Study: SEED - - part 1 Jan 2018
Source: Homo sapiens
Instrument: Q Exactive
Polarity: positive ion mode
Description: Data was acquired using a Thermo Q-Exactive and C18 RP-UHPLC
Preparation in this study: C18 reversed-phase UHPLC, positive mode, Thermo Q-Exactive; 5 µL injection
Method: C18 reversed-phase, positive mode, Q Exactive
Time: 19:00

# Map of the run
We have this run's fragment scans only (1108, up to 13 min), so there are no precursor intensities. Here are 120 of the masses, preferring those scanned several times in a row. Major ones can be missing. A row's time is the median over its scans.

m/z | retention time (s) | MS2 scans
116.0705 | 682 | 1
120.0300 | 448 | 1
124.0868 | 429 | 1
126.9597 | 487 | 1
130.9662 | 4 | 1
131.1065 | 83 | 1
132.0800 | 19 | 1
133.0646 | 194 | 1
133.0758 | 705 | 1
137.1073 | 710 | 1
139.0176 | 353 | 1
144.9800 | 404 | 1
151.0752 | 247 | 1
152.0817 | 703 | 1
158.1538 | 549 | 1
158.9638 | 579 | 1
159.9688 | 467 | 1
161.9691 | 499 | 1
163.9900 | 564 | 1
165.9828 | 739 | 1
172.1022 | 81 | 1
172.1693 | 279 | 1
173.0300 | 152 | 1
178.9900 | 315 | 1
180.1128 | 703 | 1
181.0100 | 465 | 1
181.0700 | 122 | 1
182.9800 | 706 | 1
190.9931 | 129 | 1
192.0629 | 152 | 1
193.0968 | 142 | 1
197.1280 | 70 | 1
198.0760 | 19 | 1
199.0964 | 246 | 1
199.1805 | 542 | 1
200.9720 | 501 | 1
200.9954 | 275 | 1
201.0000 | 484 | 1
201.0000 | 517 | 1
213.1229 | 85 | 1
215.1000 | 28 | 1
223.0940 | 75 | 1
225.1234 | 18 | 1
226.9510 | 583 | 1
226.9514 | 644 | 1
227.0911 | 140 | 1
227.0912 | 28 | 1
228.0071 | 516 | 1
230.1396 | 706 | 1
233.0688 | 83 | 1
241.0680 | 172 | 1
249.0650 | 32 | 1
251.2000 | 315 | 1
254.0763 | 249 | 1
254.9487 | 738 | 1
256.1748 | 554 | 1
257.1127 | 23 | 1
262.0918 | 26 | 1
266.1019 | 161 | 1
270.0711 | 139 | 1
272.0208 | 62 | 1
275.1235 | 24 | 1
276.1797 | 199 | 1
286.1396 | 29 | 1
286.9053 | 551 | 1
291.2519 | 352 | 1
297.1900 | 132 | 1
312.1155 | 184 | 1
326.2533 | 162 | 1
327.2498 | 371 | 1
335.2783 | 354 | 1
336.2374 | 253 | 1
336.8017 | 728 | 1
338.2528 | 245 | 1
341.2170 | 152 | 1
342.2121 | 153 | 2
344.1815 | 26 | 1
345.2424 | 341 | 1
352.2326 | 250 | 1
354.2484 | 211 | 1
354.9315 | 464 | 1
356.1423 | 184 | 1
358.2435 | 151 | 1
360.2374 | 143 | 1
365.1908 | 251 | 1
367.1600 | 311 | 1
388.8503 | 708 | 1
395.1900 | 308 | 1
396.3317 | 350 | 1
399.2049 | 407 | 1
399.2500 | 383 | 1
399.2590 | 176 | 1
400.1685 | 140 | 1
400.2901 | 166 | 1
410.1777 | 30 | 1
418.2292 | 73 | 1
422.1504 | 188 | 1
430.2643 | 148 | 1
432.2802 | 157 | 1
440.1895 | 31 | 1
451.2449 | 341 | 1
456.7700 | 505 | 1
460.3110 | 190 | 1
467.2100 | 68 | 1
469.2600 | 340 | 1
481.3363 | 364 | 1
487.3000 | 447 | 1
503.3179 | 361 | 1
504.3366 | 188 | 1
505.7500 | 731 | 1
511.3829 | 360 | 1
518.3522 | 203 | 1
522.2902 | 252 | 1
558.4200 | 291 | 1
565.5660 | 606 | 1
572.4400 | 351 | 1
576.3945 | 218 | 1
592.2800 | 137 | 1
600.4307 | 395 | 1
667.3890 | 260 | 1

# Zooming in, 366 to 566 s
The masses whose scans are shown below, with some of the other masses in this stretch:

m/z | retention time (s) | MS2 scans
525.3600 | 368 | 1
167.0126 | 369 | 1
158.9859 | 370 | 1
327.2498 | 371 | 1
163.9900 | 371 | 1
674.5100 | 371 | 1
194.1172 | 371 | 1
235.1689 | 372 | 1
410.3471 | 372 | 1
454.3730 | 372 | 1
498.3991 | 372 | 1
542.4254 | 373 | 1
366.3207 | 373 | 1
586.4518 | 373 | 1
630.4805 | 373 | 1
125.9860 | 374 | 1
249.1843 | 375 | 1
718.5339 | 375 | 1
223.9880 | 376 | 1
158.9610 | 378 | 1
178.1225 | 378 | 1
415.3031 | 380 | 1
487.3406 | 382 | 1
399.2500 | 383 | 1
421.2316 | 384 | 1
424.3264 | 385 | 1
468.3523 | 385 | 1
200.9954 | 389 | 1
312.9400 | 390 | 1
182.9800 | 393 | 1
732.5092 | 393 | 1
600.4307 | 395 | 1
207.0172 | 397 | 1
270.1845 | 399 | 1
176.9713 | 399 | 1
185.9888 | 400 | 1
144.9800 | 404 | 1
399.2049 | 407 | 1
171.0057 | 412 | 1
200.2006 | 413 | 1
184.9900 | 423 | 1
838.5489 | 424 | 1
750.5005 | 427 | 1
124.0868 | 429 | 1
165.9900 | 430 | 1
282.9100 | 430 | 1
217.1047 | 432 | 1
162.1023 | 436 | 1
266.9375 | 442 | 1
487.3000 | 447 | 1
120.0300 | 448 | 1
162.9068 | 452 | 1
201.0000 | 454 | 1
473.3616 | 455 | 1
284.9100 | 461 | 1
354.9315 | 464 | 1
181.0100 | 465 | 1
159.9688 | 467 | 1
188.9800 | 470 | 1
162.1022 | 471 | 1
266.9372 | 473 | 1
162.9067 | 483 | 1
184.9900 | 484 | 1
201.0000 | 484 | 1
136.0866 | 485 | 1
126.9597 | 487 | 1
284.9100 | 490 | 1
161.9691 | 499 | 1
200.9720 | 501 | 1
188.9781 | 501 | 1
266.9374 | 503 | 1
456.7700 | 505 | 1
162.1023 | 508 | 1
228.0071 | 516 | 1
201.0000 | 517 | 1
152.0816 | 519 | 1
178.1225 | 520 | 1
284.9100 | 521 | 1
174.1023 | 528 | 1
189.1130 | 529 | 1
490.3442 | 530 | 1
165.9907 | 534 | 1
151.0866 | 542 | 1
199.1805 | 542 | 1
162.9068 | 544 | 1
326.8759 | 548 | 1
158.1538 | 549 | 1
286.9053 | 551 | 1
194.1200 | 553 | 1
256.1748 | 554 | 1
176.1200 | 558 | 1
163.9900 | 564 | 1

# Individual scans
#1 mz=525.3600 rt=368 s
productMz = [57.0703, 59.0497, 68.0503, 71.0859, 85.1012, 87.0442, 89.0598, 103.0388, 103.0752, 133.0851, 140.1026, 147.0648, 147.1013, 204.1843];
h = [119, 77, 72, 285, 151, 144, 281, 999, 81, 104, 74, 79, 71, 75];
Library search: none. Formula: undetermined. Low-mass fragments fit 103.0388 C4H7O3+, 89.0598 C4H9O2+, 87.0442 C4H7O2+, 85.1012 C6H13+, 71.0859 C5H11+, 68.0503 C4H6N+, 59.0497 C3H7O+, 57.0703 C4H9+.

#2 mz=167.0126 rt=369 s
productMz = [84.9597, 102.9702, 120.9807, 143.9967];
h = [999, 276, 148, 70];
Reads as inorganic or metal-containing ion.

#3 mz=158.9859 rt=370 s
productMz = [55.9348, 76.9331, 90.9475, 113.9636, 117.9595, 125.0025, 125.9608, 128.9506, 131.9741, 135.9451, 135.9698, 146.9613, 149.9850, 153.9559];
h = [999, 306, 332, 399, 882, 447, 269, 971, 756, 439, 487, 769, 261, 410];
Reads as inorganic or metal-containing ion.

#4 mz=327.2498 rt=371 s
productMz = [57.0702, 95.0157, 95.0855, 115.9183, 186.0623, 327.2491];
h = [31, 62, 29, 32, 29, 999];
The ion is C17H36NaO4+. Another ion of the same compound would help confirm this.

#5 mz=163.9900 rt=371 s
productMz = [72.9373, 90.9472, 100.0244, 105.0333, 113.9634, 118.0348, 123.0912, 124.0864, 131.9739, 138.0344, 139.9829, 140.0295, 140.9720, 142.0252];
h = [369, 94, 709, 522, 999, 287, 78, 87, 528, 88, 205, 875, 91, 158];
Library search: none. Formula: undetermined.

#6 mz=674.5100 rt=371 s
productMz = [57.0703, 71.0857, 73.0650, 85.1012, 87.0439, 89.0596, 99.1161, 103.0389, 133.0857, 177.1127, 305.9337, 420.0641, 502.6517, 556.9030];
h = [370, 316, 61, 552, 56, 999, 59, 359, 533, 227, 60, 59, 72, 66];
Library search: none. Formula: undetermined. Low-mass fragments fit 103.0389 C4H7O3+, 99.1161 C7H15+, 89.0596 C4H9O2+, 87.0439 C4H7O2+, 85.1012 C6H13+, 73.0650 C4H9O+, 71.0857 C5H11+, 57.0703 C4H9+.

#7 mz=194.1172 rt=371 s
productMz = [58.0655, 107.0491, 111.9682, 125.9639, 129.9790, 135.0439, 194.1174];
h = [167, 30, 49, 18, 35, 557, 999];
Tentatively (4-carboxyphenyl)methyl-trimethylazanium, C[N+](C)(C)Cc1ccc(C(=O)O)cc1 (C11H16NO2, [M]+).
Possible structures for C11H16NO2 [M]+ (probability):
  (4-carboxyphenyl)methyl-trimethylazanium, C[N+](C)(C)Cc1ccc(C(=O)O)cc1 (0.57)
  (3-carboxyphenyl)methyl-trimethylazanium, C[N+](C)(C)Cc1cccc(C(=O)O)c1 (0.06)
  none of these (0.37)
Fragment ions:
  58.0655 = C3H8N+
  107.0491 = C7H7O+ (loss of C4H9NO)
  135.0439 = C8H7O2+ (loss of C3H9N)
  194.1174 = precursor

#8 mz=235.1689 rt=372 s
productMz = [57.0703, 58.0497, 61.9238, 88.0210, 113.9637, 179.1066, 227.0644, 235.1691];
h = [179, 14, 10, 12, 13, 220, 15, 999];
Tentatively 3,5-Ditert-butyl-4-hydroxybenzaldehyde, CC(C)(C)c1cc(C=O)cc(C(C)(C)C)c1O (C15H22O2, [M+H]+).
Possible structures for C15H22O2 [M+H]+ (probability):
  3,5-Ditert-butyl-4-hydroxybenzaldehyde, CC(C)(C)c1cc(C=O)cc(C(C)(C)C)c1O (0.68)
  3,5-Di-tert-butylsalicylaldehyde, CC(C)(C)c1cc(C=O)c(O)c(C(C)(C)C)c1 (0.19)
  3,5-Di-tert-butylbenzoic acid, CC(C)(C)c1cc(C(=O)O)cc(C(C)(C)C)c1 (0.03)
  none of these (0.10)
Fragment ions:
  57.0703 = C4H9+
  179.1066 = C11H15O2+ (loss of C4H8)
  235.1691 = precursor

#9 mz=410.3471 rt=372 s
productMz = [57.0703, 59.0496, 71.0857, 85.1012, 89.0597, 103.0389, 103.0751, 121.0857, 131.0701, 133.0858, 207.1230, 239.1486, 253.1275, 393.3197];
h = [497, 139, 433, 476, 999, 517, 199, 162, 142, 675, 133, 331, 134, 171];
Tentatively 2-[2-[2-[2-(2-undecoxyethoxy)ethoxy]ethoxy]ethoxy]ethanol, CCCCCCCCCCCOCCOCCOCCOCCOCCO or a related isomer (C21H44O6, [M+NH4]+). Class: Organooxygen compounds. A better scan would help confirm this.
Possible structures for C21H44O6 [M+NH4]+ (probability):
  2-[2-[2-[2-(2-undecoxyethoxy)ethoxy]ethoxy]ethoxy]ethanol, CCCCCCCCCCCOCCOCCOCCOCCOCCO (0.34)
  CCCCCCCC(C)CCOCCOCCOCCOCCOCCO (0.06)
  CCCCCCC(C)CCCOCCOCCOCCOCCOCCO (0.05)
  CCC(C)CCCCCCCOCCOCCOCCOCCOCCO (0.04)
  CCCCCCCCC(C)COCCOCCOCCOCCOCCO (0.04)
  none of these (0.47)
Fragment ions:
  57.0703 = C4H9+
  59.0496 = C3H7O+
  71.0857 = C5H11+
  85.1012 = C6H13+
  103.0389 = C4H7O3+
  103.0751 = C5H11O2+
  121.0857 = C5H13O3+
  131.0701 = C6H11O3+
  207.1230 = C9H19O5+
  239.1486 = C10H23O6+
  393.3197 = C21H45O6+ (loss of NH3)

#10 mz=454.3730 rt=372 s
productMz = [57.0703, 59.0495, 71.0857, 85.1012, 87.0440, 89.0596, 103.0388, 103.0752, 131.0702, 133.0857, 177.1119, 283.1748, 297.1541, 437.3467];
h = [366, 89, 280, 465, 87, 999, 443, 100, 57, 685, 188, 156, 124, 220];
Tentatively CCCCCCCCCCCOCCOCCOCCOCCOCCOCCO or a related isomer (C23H48O7, [M+NH4]+). Class: Organooxygen compounds.
Fragment ions:
  57.0703 = C4H9+
  59.0495 = C3H7O+
  71.0857 = C5H11+
  85.1012 = C6H13+
  87.0440 = C4H7O2+
  89.0596 = C4H9O2+
  103.0388 = C4H7O3+
  103.0752 = C5H11O2+
  131.0702 = C6H11O3+
  133.0857 = C6H13O3+
  177.1119 = C8H17O4+
  283.1748 = C12H27O7+
  437.3467 = C23H49O7+ (loss of NH3)

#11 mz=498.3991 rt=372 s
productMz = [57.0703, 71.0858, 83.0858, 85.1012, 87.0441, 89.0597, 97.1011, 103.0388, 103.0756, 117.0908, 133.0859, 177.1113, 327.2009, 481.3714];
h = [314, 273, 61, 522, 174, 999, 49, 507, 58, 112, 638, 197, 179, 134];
Tentatively CCCCCCCCCCCOCCOCCOCCOCCOCCOCCOCCO or a related isomer (C25H52O8, [M+NH4]+). Class: Organooxygen compounds.
Fragment ions:
  57.0703 = C4H9+
  71.0858 = C5H11+
  83.0858 = C6H11+
  85.1012 = C6H13+
  87.0441 = C4H7O2+
  89.0597 = C4H9O2+
  97.1011 = C7H13+
  103.0388 = C4H7O3+
  103.0756 = C5H11O2+
  117.0908 = C6H13O2+
  133.0859 = C6H13O3+
  177.1113 = C8H17O4+
  327.2009 = C14H31O8+
  481.3714 = C25H53O8+ (loss of NH3)

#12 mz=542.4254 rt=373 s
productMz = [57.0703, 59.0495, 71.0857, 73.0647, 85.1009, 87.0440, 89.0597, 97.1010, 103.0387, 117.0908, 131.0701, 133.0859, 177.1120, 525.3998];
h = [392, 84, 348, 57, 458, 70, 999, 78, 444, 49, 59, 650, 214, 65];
Tentatively CCCCCCCCCCCOCCOCCOCCOCCOCCOCCOCCOCCO or a related isomer (C27H56O9, [M+NH4]+). Class: Organooxygen compounds.
Fragment ions:
  57.0703 = C4H9+
  59.0495 = C3H7O+
  71.0857 = C5H11+
  73.0647 = C4H9O+
  85.1009 = C6H13+
  87.0440 = C4H7O2+
  89.0597 = C4H9O2+
  97.1010 = C7H13+
  103.0387 = C4H7O3+
  117.0908 = C6H13O2+
  131.0701 = C6H11O3+
  133.0859 = C6H13O3+
  177.1120 = C8H17O4+
  525.3998 = C27H57O9+ (loss of NH3)

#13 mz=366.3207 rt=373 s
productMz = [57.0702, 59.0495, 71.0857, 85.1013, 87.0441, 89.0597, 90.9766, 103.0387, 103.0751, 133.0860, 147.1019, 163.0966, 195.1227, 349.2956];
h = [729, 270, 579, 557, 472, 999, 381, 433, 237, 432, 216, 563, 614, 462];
Tentatively 2-[2-[2-(2-undecoxyethoxy)ethoxy]ethoxy]ethanol, CCCCCCCCCCCOCCOCCOCCOCCO or a related isomer (C19H40O5, [M+NH4]+).
Possible structures for C19H40O5 [M+NH4]+ (probability):
  2-[2-[2-(2-undecoxyethoxy)ethoxy]ethoxy]ethanol, CCCCCCCCCCCOCCOCCOCCOCCO (0.15)
  none of these (0.85)
Fragment ions:
  57.0702 = C4H9+
  59.0495 = C3H7O+
  71.0857 = C5H11+
  85.1013 = C6H13+
  87.0441 = C4H7O2+
  103.0387 = C4H7O3+
  103.0751 = C5H11O2+
  147.1019 = C7H15O3+
  163.0966 = C7H15O4+
  195.1227 = C8H19O5+
  349.2956 = C19H41O5+ (loss of NH3)

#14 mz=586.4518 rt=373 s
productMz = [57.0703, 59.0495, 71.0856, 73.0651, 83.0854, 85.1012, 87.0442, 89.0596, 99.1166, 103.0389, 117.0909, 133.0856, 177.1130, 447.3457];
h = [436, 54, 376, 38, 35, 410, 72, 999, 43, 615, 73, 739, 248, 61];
Tentatively CCCCCCCCCCCOCCOCCOCCOCCOCCOCCOCCOCCOCCO or a related isomer (C29H60O10, [M+NH4]+). Class: Organooxygen compounds.
Fragment ions:
  57.0703 = C4H9+
  59.0495 = C3H7O+
  71.0856 = C5H11+
  85.1012 = C6H13+
  87.0442 = C4H7O2+
  89.0596 = C4H9O2+
  99.1166 = C7H15+
  103.0389 = C4H7O3+
  117.0909 = C6H13O2+
  133.0856 = C6H13O3+

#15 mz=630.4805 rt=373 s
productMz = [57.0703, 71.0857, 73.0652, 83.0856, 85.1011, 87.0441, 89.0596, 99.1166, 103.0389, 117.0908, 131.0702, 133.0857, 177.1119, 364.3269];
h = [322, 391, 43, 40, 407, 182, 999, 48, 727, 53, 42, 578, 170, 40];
Tentatively CCCCCCCCCCCOCCOCCOCCOCCOCCOCCOCCOCCOCCOCCO or a related isomer (C31H64O11, [M+NH4]+). Class: Organooxygen compounds.
Fragment ions:
  57.0703 = C4H9+
  71.0857 = C5H11+
  73.0652 = C4H9O+
  83.0856 = C6H11+
  85.1011 = C6H13+
  87.0441 = C4H7O2+
  89.0596 = C4H9O2+
  99.1166 = C7H15+
  103.0389 = C4H7O3+
  117.0908 = C6H13O2+
  131.0702 = C6H11O3+
  133.0857 = C6H13O3+
  177.1119 = C8H17O4+

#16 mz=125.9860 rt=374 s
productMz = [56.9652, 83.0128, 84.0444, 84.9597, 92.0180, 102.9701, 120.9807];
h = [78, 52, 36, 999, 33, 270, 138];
Probably not a sample metabolite as such: calcium adduct ion, CaC3H4NO2+.

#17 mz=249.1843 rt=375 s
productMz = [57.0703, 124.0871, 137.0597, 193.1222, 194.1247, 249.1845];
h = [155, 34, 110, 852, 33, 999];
[M+H]+ of C16H24O2, probably 3',5'-Bis(tert-butyl)-4'-hydroxyacetophenone, CC(=O)c1cc(C(C)(C)C)c(O)c(C(C)(C)C)c1.
Possible structures for C16H24O2 [M+H]+ (probability):
  3',5'-Bis(tert-butyl)-4'-hydroxyacetophenone, CC(=O)c1cc(C(C)(C)C)c(O)c(C(C)(C)C)c1 (0.76)
  1-(3,5-ditert-butyl-2-hydroxyphenyl)ethanone, CC(=O)c1cc(C(C)(C)C)cc(C(C)(C)C)c1O (0.03)
  7-tert-butyl-2,2,8-trimethyl-3,4-dihydrochromen-6-ol, Cc1c2c(cc(O)c1C(C)(C)C)CCC(C)(C)O2 (0.03)
  none of these (0.18)
Fragment ions:
  57.0703 = C4H9+ (*C(C)(C)C)
  137.0597 = C8H9O2+
  193.1222 = C12H17O2+ (*c1cc(C(C)=O)cc(C(C)(C)C)c1O)
  249.1845 = precursor

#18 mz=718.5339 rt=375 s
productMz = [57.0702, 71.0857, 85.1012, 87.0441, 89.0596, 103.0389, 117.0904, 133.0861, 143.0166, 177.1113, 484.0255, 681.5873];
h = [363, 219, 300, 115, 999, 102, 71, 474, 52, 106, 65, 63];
Ion C35H76NO13+, likely [M+NH4]+ of C35H72O13; structure open.
Possible structures for C35H72O13 [M+NH4]+ (probability):
  CCCCCCCCCCCOCCOCCOCCOCCOCCOCCOCCOCCOCCOCCOCCOCCO (0.48)
  none of these (0.52)
Fragment ions:
  57.0702 = C4H9+
  71.0857 = C5H11+
  85.1012 = C6H13+
  87.0441 = C4H7O2+
  89.0596 = C4H9O2+
  103.0389 = C4H7O3+
  117.0904 = C6H13O2+
  133.0861 = C6H13O3+
  177.1113 = C8H17O4+

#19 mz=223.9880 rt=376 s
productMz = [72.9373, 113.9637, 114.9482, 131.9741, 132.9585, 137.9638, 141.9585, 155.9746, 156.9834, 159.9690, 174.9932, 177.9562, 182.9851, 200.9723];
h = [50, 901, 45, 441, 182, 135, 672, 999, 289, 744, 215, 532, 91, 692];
Reads as inorganic or metal-containing ion.

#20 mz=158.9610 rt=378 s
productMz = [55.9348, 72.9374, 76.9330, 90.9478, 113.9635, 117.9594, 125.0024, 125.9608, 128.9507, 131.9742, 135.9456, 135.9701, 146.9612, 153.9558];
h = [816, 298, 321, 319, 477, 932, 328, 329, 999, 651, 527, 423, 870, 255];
Reads as inorganic or metal-containing ion.

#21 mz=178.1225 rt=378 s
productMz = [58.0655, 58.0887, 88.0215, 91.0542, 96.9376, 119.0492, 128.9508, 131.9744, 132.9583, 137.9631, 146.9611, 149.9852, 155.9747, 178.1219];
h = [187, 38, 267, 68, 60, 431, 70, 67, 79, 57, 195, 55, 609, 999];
The ion is C11H16NO+.

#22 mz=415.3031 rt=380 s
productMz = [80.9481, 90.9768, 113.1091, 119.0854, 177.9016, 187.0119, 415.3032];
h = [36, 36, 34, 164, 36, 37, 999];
Best ion formula, uncertain: C21H44NaO6+. Another ion of the same compound would help confirm this.

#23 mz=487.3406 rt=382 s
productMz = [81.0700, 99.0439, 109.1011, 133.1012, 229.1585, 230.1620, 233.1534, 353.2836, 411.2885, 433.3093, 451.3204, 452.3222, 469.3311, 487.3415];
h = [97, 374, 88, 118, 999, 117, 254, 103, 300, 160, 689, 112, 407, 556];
The ion is C30H47O5+.
Fragment ions:
  81.0700 = C6H9+
  99.0439 = C5H7O2+
  109.1011 = C8H13+
  133.1012 = C10H13+
  229.1585 = C16H21O+
  233.1534 = C15H21O2+
  353.2836 = C25H37O+
  411.2885 = C27H39O3+ (loss of C3H8O2)
  433.3093 = C30H41O2+ (loss of 3 H2O)
  451.3204 = C30H43O3+ (loss of 2 H2O)
  469.3311 = C30H45O4+ (loss of H2O)
  487.3415 = precursor

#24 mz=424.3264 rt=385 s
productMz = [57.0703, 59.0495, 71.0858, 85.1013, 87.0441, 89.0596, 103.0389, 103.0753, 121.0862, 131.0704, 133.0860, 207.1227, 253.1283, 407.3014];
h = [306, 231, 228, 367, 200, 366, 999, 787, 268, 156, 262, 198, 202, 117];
Ion C21H46NO7+, likely [M+NH4]+ of C21H42O7; structure open.
Possible structures for C21H42O7 [M+NH4]+ (probability):
  CCCCCCCCCCCOCCOCCOCCOCCOCC(=O)O (0.50)
  none of these (0.50)
Fragment ions:
  57.0703 = C4H9+
  59.0495 = C3H7O+
  71.0858 = C5H11+
  85.1013 = C6H13+
  87.0441 = C4H7O2+
  89.0596 = C4H9O2+
  103.0389 = C4H7O3+
  103.0753 = C5H11O2+
  121.0862 = C5H13O3+
  131.0704 = C6H11O3+
  133.0860 = C6H13O3+
  207.1227 = C9H19O5+
  253.1283 = C10H21O7+
  407.3014 = C21H43O7+ (loss of NH3)

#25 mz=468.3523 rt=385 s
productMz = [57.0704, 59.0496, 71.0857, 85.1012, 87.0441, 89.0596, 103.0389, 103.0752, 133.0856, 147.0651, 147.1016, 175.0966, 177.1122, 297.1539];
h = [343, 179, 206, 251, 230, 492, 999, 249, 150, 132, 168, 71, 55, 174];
Tentatively CCCCCCCCCCCOCCOCCOCCOCCOCCOCC(=O)O or a related isomer (C23H46O8, [M+NH4]+).
Fragment ions:
  57.0704 = C4H9+
  59.0496 = C3H7O+
  71.0857 = C5H11+
  85.1012 = C6H13+
  87.0441 = C4H7O2+
  89.0596 = C4H9O2+
  103.0389 = C4H7O3+
  103.0752 = C5H11O2+
  133.0856 = C6H13O3+
  147.0651 = C6H11O4+
  147.1016 = C7H15O3+
  175.0966 = C8H15O4+
  177.1122 = C8H17O4+
  297.1539 = C12H25O8+

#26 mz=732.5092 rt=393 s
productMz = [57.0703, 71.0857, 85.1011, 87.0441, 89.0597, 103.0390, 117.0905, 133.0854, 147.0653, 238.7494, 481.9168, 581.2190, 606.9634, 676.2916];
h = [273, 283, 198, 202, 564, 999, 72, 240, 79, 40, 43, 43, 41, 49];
Ion C35H74NO14+, likely [M+NH4]+ of C35H70O14; structure open.
Possible structures for C35H70O14 [M+NH4]+ (probability):
  CCCCCCCCCCCOCCOCCOCCOCCOCCOCCOCCOCCOCCOCCOCCOCC(=O)O (in silico) (0.16)
  CCCCCCCOCCOCCOCCOCCOCCOCCOCCOCCOCCOCCOCCOCC(=O)OC(C)(C)C (0.05)
  CCCCCCCCCCOCCOCCOCCOCCOCCOCCOCCOCCOCCOCCOCCOCC(=O)OC (0.04)
  none of these (0.75)
Fragment ions:
  57.0703 = C4H9+
  71.0857 = C5H11+
  85.1011 = C6H13+
  87.0441 = C4H7O2+
  89.0597 = C4H9O2+
  103.0390 = C4H7O3+
  117.0905 = C6H13O2+
  133.0854 = C6H13O3+
  147.0653 = C6H11O4+

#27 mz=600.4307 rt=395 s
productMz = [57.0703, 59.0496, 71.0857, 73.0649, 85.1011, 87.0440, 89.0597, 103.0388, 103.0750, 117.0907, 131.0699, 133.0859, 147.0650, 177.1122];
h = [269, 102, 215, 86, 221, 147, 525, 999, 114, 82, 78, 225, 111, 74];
Ion C29H62NO11+, likely [M+NH4]+ of C29H58O11; structure open.
Possible structures for C29H58O11 [M+NH4]+ (probability):
  CCCCCCCCCCCOCCOCCOCCOCCOCCOCCOCCOCCOCC(=O)O (in silico) (0.19)
  none of these (0.81)
Fragment ions:
  57.0703 = C4H9+
  59.0496 = C3H7O+
  71.0857 = C5H11+
  73.0649 = C4H9O+
  85.1011 = C6H13+
  87.0440 = C4H7O2+
  89.0597 = C4H9O2+
  103.0388 = C4H7O3+
  103.0750 = C5H11O2+
  117.0907 = C6H13O2+
  131.0699 = C6H11O3+
  133.0859 = C6H13O3+
  147.0650 = C6H11O4+
  177.1122 = C8H17O4+

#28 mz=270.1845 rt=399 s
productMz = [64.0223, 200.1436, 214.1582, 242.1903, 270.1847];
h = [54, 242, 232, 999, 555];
Ion C18H24NO+, likely [M+H]+ of C18H23NO; structure open.
Fragment ions:
  200.1436 = C14H18N+ (loss of C4H6O)
  214.1582 = C15H20N+ (loss of C3H4O)
  242.1903 = C17H24N+ (loss of CO)
  270.1847 = precursor

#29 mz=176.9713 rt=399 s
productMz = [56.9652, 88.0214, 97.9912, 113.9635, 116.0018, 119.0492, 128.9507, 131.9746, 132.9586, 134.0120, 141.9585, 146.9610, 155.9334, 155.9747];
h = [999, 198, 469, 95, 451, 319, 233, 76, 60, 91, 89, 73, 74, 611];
Reads as inorganic or metal-containing ion.

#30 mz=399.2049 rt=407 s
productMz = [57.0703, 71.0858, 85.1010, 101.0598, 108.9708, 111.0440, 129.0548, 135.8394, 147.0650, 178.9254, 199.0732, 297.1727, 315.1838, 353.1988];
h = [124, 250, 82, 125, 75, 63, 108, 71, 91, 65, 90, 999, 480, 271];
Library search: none. Formula candidates: C18H31N4O4S+ 0.12. Neutral losses: CH2O2 to 353.1988. Low-mass fragments fit 129.0548 C6H9O3+, 111.0440 C6H7O2+, 101.0598 C5H9O2+, 85.1010 C6H13+, 71.0858 C5H11+, 57.0703 C4H9+.

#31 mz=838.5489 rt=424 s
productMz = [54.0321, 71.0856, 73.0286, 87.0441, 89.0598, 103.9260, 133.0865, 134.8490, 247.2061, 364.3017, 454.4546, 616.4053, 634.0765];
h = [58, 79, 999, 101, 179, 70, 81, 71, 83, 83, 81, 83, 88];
Ion C42H80NO15+, likely [M+NH4]+ of C42H76O15; structure open.
Possible structures for C42H76O15 [M+NH4]+ (probability):
  CCCCCCCCCc1ccc(OCCOCCOCCOCCOCCOCCOCCOCCOCCOCCOCCOCCOCCC(=O)O)cc1 (0.20)
  CCCCCCCCCc1ccc(OCCOCCOCCOCCOCCOCCOCCOCCOCCOCCOCCOCCOCCOC=O)cc1 (in silico) (0.13)
  CCCCCCCCCc1ccc(OCCOCCOCCOCCOCCOCCOCCOCCOCCOCCOCCOCCOCC(=O)OC)cc1 (0.05)
  none of these (0.62)
Fragment ions:
  71.0856 = C5H11+
  73.0286 = C3H5O2+
  87.0441 = C4H7O2+
  89.0598 = C4H9O2+
  133.0865 = C6H13O3+
  247.2061 = C17H27O+
  616.4053 = C32H58NO10+

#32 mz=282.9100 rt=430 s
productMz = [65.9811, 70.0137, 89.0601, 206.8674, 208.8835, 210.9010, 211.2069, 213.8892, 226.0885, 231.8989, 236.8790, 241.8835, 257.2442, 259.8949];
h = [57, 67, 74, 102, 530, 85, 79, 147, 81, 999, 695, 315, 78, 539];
Reads as inorganic or metal-containing ion.

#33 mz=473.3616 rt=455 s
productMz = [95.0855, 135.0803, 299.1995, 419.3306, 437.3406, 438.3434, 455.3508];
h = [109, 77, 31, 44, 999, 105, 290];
The ion is C30H49O4+.
Fragment ions:
  95.0855 = C7H11+
  135.0803 = C9H11O+
  419.3306 = C30H43O+ (loss of 3 H2O)
  437.3406 = C30H45O2+ (loss of 2 H2O)
  455.3508 = C30H47O3+ (loss of H2O)

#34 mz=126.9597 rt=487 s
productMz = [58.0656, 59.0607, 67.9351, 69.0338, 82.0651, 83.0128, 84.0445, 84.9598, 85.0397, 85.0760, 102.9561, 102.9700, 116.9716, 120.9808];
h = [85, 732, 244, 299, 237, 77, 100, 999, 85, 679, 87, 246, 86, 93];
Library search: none. Formula: undetermined.

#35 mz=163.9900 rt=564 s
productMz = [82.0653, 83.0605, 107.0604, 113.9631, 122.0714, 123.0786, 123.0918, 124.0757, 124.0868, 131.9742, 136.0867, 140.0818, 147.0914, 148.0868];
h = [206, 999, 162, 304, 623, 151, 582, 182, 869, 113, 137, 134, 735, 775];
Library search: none. Formula: undetermined.

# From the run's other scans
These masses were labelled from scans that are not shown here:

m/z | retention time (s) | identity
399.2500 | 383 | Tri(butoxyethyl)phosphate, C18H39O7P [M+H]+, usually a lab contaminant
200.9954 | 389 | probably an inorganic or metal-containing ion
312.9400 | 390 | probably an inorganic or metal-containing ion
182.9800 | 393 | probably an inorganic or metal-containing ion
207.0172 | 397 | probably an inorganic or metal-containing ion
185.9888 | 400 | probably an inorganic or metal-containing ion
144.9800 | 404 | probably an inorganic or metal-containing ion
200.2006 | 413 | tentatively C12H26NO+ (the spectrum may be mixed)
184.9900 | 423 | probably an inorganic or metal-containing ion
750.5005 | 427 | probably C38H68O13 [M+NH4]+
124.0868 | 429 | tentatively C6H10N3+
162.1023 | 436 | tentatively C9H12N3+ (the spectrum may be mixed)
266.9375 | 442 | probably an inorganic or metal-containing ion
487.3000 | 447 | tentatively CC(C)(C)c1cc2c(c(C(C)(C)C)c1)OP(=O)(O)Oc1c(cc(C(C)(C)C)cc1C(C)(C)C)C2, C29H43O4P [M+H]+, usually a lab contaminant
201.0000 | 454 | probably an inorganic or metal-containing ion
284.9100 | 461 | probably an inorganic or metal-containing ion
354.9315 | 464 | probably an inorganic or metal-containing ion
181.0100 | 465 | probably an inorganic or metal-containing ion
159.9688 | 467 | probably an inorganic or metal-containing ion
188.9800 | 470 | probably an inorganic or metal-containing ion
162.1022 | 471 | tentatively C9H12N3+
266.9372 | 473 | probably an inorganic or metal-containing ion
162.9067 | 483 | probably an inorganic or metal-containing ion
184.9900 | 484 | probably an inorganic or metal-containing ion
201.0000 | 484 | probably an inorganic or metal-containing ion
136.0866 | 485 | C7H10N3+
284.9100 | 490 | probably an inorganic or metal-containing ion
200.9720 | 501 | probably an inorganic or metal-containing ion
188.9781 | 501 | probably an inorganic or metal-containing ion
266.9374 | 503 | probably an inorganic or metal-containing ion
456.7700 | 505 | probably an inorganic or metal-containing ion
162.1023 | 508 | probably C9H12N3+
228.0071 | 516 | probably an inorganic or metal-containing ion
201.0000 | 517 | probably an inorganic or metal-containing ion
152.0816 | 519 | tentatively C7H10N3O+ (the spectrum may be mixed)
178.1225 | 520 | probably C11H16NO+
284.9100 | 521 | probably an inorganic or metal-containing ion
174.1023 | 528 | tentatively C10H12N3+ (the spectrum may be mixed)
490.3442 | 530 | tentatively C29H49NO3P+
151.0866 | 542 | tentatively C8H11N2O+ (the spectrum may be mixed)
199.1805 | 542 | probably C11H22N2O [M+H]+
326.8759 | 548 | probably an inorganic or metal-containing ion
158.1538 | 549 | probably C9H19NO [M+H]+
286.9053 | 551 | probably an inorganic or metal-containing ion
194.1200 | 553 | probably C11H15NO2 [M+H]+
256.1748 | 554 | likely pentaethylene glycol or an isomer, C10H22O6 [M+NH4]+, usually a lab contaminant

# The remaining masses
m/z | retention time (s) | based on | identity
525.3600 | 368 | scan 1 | unknown
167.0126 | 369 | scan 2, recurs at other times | probably an inorganic or metal-containing ion (perhaps background, or a peak's tail)
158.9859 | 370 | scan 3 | probably an inorganic or metal-containing ion
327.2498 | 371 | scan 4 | probably C17H36NaO4+
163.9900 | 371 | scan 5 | unknown
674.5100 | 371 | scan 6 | unknown
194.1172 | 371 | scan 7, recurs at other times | tentatively (4-carboxyphenyl)methyl-trimethylazanium, C11H16NO2 [M]+, usually a lab contaminant (perhaps background, or a peak's tail)
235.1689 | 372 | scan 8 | tentatively 3,5-Ditert-butyl-4-hydroxybenzaldehyde, C15H22O2 [M+H]+, usually a lab contaminant
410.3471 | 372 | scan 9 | tentatively 2-[2-[2-[2-(2-undecoxyethoxy)ethoxy]ethoxy]ethoxy]ethanol or an isomer, C21H44O6 [M+NH4]+, usually a lab contaminant
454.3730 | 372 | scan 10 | tentatively CCCCCCCCCCCOCCOCCOCCOCCOCCOCCO or an isomer, C23H48O7 [M+NH4]+, usually a lab contaminant
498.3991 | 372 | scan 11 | tentatively CCCCCCCCCCCOCCOCCOCCOCCOCCOCCOCCO or an isomer, C25H52O8 [M+NH4]+, usually a lab contaminant
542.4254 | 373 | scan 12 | tentatively CCCCCCCCCCCOCCOCCOCCOCCOCCOCCOCCOCCO or an isomer, C27H56O9 [M+NH4]+, usually a lab contaminant
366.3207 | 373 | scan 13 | tentatively 2-[2-[2-(2-undecoxyethoxy)ethoxy]ethoxy]ethanol or an isomer, C19H40O5 [M+NH4]+, usually a lab contaminant
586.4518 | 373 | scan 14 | tentatively CCCCCCCCCCCOCCOCCOCCOCCOCCOCCOCCOCCOCCO or an isomer, C29H60O10 [M+NH4]+, usually a lab contaminant
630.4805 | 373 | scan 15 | tentatively CCCCCCCCCCCOCCOCCOCCOCCOCCOCCOCCOCCOCCOCCO or an isomer, C31H64O11 [M+NH4]+, usually a lab contaminant
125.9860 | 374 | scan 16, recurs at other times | probably a calcium adduct ion (perhaps background, or a peak's tail)
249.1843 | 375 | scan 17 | likely 3',5'-Bis(tert-butyl)-4'-hydroxyacetophenone, C16H24O2 [M+H]+, usually a lab contaminant
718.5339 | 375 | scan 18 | probably C35H72O13 [M+NH4]+
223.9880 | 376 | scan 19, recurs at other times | probably an inorganic or metal-containing ion (perhaps background, or a peak's tail)
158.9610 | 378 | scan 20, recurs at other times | probably an inorganic or metal-containing ion (perhaps background, or a peak's tail)
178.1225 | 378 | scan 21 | probably C11H16NO+
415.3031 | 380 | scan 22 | tentatively C21H44NaO6+
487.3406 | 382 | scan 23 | C30H47O5+
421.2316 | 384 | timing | probably [M+Na]+ of the molecule that gives 399.2500 (Tri(butoxyethyl)phosphate), usually a lab contaminant
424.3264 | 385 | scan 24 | probably C21H42O7 [M+NH4]+
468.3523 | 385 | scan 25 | tentatively CCCCCCCCCCCOCCOCCOCCOCCOCCOCC(=O)O or an isomer, C23H46O8 [M+NH4]+, usually a lab contaminant
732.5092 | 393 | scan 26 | probably C35H70O14 [M+NH4]+
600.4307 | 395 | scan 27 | probably C29H58O11 [M+NH4]+
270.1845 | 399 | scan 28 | probably C18H23NO [M+H]+
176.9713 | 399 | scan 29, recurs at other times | probably an inorganic or metal-containing ion (perhaps background, or a peak's tail)
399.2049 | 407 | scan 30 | unknown
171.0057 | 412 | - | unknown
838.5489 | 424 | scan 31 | probably C42H76O15 [M+NH4]+
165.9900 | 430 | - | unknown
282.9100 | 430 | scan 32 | probably an inorganic or metal-containing ion
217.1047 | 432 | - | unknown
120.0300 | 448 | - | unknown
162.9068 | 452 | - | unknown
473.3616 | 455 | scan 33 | C30H49O4+
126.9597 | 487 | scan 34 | unknown
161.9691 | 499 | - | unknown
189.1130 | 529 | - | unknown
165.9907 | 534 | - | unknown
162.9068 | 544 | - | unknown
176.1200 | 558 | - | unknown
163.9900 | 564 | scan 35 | unknown

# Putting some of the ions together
- At 383 s, 2 masses probably come from one molecule, Tri(butoxyethyl)phosphate (C18H39O7P), usually a lab contaminant: 399.2500 [M+H]+ and 421.2316 [M+Na]+.